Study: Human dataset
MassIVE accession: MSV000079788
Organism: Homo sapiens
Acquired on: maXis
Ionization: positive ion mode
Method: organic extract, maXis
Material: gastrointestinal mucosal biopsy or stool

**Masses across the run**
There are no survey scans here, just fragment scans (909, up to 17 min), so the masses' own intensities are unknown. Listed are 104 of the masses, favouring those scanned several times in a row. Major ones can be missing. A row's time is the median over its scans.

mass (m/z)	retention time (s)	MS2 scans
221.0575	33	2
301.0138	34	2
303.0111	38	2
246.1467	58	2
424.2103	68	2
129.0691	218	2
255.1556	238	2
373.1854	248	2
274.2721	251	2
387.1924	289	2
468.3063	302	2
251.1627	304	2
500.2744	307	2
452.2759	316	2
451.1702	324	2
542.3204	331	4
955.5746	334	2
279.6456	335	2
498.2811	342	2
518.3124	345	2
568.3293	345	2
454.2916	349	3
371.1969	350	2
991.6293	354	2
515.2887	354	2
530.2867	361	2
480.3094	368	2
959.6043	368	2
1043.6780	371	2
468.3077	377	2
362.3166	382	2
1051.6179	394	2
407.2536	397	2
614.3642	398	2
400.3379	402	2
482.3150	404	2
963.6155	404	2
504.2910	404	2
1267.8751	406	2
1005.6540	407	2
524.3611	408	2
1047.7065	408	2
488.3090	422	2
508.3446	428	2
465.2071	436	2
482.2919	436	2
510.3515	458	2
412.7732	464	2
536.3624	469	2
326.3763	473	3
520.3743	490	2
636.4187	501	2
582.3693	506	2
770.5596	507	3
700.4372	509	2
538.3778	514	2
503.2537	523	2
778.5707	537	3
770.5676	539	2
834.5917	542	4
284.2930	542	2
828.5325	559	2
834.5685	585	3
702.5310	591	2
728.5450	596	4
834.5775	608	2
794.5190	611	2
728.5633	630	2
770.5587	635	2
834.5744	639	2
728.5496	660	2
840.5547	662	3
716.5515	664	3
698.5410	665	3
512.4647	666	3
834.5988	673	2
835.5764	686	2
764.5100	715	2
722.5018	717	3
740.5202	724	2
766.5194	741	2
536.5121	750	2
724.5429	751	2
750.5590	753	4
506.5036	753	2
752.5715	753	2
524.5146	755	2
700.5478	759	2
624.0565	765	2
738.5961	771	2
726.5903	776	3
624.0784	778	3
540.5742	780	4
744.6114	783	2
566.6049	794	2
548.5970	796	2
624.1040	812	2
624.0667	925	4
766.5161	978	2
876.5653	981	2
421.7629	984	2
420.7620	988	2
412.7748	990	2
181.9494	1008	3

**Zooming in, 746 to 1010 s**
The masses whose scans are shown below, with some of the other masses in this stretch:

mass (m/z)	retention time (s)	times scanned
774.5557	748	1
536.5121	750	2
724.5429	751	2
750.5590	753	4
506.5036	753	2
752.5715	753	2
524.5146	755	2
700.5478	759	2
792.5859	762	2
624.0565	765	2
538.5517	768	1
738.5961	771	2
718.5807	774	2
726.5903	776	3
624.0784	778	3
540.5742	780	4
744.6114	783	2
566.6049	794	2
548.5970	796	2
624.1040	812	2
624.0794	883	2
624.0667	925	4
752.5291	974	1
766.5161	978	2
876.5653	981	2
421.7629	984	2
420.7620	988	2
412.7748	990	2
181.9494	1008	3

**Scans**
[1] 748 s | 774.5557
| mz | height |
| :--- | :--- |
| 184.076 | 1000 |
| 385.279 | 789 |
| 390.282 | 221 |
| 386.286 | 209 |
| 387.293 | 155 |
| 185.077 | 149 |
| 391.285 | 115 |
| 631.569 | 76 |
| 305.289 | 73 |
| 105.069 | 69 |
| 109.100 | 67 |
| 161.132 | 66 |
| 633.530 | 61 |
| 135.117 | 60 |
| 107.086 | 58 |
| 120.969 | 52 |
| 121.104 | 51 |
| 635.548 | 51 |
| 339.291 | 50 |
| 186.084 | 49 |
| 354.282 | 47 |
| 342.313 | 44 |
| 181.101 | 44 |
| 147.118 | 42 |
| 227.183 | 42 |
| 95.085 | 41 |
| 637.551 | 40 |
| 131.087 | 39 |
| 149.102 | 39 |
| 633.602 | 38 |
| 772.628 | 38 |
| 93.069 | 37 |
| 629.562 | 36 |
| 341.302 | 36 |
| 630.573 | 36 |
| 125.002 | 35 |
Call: Small ions: 161.132 C12H17+, 135.117 C10H15+, 107.086 C8H11+. Formula: undetermined. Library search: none.

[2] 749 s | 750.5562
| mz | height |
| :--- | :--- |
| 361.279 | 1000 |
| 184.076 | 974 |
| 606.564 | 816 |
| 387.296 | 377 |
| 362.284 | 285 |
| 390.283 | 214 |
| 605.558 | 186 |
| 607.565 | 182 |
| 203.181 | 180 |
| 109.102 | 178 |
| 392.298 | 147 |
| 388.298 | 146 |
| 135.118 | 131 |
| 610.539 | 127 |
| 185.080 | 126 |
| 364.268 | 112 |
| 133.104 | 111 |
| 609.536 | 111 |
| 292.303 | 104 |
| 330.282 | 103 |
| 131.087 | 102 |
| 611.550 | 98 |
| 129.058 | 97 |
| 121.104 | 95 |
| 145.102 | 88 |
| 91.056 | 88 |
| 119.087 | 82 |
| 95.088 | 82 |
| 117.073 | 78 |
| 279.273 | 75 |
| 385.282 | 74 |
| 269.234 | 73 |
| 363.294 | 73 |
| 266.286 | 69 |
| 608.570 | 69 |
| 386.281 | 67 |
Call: Tentative composition C40H81NO9P+. This scan alone may not settle the call.
Assigned peaks:
  611.550 = C38H76O3P+
  610.539 = C37H72NO5+
  605.558 = C36H78O4P+
  392.298 = C20H42NO6+
  390.283 = C20H40NO6+
  385.282 = C22H42O3P+
  364.268 = C18H38NO6+

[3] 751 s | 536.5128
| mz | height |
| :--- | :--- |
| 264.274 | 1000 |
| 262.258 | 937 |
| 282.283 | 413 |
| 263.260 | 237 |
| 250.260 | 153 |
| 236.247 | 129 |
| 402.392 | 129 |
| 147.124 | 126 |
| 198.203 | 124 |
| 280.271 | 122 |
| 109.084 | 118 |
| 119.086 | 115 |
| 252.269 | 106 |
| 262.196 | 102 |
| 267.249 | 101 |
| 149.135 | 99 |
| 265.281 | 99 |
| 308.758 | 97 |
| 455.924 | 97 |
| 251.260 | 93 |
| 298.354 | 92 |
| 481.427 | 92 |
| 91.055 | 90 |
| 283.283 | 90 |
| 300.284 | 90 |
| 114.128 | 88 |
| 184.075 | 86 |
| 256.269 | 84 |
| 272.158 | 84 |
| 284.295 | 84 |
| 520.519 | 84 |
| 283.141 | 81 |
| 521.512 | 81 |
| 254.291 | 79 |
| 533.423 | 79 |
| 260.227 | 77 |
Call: Small ions: 147.124 C5H15N4O+, 119.086 C9H11+, 114.128 C7H16N+, 91.055 C7H7+. Formula: undetermined. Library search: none.

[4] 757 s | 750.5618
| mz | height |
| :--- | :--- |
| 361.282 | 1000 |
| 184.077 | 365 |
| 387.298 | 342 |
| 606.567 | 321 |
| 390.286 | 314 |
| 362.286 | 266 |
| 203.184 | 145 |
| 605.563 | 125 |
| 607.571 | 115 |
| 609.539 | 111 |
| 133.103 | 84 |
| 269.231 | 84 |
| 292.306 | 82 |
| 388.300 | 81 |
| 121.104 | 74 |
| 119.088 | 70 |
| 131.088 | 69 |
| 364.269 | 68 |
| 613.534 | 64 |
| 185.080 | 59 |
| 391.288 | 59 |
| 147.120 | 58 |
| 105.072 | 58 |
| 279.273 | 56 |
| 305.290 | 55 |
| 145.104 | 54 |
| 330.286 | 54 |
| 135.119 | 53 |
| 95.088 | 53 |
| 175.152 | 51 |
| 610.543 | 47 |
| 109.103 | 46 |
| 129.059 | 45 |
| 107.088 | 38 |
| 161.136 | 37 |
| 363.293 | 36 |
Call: Tentative composition C40H81NO9P+. This scan alone may not settle the call.
Assigned peaks:
  613.534 = C37H73O6+
  609.539 = C38H73O5+
  605.563 = C36H78O4P+
  387.298 = C22H44O3P+
  364.269 = C18H38NO6+

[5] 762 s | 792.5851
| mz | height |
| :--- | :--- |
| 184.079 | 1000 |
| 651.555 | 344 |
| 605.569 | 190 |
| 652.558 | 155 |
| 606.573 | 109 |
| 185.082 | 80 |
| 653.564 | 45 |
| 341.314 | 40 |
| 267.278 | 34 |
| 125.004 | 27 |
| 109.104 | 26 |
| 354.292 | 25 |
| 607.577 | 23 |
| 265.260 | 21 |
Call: Tentative composition C46H83NO7P+. Some main peaks are unassigned, so the spectrum may be mixed.

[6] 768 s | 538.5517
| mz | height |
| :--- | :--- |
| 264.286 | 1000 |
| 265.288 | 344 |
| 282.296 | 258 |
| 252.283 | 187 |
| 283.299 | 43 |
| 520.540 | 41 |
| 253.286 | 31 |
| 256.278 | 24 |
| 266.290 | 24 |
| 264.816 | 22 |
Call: Tentative composition C35H72NO2+. This scan alone may not settle the call. Some main peaks are unassigned, so the spectrum may be mixed.

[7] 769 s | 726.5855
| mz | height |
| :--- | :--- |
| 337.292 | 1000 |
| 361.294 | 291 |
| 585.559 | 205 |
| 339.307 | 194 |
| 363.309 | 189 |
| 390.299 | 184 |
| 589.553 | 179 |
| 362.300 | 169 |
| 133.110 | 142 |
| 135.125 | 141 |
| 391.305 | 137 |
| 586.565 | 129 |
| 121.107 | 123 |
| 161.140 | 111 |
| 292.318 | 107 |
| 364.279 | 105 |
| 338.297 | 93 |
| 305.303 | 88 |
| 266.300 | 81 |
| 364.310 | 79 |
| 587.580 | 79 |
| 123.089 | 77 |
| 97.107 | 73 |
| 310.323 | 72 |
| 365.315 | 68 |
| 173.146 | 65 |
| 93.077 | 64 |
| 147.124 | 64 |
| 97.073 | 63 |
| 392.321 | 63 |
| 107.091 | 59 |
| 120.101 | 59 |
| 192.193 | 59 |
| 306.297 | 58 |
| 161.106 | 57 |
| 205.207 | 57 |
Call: Small ions: 147.124 C5H15N4O+, 120.101 C5H14NO2+. Formula: undetermined. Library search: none.

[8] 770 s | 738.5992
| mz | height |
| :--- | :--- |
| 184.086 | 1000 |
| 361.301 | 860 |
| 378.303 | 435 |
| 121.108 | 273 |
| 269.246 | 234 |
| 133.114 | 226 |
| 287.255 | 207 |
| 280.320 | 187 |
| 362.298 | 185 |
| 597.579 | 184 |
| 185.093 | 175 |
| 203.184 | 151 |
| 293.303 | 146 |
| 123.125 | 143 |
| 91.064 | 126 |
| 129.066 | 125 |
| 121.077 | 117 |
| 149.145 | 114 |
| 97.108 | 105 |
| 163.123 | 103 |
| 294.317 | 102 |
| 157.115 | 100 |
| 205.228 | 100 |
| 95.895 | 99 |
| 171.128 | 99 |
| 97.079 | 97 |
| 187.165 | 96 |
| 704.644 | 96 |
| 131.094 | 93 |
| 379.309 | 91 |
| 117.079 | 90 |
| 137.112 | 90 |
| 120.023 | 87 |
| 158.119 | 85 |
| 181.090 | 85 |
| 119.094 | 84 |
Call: Mass differences fit C2H8NO4P to 597.579. Formula: undetermined. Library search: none.

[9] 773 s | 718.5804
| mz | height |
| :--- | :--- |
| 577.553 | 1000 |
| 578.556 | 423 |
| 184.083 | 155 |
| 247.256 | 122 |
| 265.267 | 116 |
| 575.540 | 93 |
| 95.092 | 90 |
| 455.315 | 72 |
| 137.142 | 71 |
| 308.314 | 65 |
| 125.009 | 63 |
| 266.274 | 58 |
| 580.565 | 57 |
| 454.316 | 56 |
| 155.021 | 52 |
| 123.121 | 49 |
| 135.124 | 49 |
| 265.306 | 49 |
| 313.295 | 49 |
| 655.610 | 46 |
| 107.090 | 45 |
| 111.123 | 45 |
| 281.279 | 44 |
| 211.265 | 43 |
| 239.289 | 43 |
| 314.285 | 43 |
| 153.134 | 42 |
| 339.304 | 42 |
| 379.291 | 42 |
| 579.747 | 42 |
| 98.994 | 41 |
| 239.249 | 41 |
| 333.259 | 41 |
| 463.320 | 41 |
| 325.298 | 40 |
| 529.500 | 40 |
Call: Composition C40H80NO9+; not identified further. This scan alone may not settle the call.
Assigned peaks:
  580.565 = C37H74NO3+
  577.553 = C38H73O3+
  575.540 = C38H71O3+
  463.320 = C24H47O8+
  455.315 = C22H47O9+
  339.304 = C25H39+
  333.259 = C18H37O5+
  314.285 = C22H36N+

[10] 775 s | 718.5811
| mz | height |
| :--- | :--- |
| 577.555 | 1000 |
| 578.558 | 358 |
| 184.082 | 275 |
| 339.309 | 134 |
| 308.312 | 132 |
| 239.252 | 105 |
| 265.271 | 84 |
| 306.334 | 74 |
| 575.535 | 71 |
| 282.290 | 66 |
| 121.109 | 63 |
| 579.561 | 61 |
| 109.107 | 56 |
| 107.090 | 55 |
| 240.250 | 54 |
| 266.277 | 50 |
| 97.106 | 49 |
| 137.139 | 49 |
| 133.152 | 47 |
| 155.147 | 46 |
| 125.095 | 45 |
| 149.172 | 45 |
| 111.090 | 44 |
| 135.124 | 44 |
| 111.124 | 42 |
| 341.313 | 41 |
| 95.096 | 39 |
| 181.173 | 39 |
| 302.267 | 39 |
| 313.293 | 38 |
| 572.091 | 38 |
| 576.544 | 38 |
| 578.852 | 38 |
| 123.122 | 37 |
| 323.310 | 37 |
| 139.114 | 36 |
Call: Ion C40H80NO9+, likely [M+H]+ of C40H79NO9; structure open. This scan alone may not settle the call.
Assigned peaks:
  577.555 = C38H73O3+
  575.535 = C38H71O3+
  125.095 = C8H13O+

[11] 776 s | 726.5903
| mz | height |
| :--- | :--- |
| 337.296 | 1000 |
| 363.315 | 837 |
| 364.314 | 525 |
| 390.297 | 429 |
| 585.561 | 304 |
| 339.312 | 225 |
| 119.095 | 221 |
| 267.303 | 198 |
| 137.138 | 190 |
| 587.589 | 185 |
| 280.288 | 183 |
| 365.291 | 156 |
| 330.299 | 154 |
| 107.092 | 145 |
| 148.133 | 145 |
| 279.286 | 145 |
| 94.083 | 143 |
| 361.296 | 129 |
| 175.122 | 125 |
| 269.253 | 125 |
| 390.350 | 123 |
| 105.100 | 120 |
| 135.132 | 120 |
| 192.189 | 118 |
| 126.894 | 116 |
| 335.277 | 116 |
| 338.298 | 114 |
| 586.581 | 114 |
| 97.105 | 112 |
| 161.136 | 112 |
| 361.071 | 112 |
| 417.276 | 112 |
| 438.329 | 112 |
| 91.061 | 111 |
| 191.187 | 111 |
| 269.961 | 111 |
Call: Small ions: 148.133 C7H18NO2+, 105.100 C4H13N2O+. Formula: undetermined. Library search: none.

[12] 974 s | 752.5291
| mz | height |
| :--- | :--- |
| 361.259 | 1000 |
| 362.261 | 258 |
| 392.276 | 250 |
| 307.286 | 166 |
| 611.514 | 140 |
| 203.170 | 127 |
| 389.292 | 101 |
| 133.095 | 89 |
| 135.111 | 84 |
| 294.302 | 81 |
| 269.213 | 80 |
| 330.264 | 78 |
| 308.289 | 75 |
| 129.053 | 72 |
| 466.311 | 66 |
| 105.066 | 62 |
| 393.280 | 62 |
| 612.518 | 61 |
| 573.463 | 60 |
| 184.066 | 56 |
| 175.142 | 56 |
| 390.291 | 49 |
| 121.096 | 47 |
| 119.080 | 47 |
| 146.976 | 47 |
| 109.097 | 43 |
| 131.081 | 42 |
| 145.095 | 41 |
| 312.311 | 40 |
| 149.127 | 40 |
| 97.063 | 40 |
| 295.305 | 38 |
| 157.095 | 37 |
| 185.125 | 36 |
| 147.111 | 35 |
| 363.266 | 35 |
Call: Mass differences fit C2H8NO4P to 611.514. Small ions: 135.111 C5H15N2O2+, 133.095 C5H13N2O2+. Formula: undetermined. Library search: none.

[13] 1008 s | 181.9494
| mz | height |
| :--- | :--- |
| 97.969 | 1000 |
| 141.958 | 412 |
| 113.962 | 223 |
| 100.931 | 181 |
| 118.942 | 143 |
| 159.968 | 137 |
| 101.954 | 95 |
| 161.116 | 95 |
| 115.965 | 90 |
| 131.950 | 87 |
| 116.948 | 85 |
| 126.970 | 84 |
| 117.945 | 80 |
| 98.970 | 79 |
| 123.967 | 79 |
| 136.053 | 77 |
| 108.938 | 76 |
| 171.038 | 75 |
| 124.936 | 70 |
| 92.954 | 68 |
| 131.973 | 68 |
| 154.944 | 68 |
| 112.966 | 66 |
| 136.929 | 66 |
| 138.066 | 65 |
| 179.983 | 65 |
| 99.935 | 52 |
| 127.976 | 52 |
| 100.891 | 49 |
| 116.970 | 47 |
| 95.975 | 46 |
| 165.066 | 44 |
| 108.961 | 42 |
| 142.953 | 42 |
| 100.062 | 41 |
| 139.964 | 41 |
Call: Reads as inorganic or metal-containing ion.

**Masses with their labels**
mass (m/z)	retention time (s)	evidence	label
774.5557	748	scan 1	unknown
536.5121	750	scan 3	unknown
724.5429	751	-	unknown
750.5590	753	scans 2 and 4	tentatively C40H81NO9P+
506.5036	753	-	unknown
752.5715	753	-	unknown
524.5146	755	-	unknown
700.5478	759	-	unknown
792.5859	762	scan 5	tentatively C46H83NO7P+ (the spectrum may be mixed)
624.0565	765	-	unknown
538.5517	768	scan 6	tentatively C35H72NO2+ (the spectrum may be mixed)
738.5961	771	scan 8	unknown
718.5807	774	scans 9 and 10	probably C40H79NO9 [M+H]+
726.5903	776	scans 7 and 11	unknown
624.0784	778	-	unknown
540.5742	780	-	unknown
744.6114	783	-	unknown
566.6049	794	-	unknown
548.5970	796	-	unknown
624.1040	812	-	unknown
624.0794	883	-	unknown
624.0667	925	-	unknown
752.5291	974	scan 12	unknown
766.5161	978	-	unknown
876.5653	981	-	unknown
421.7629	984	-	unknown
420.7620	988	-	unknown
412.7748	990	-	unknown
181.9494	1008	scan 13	probably an inorganic or metal-containing ion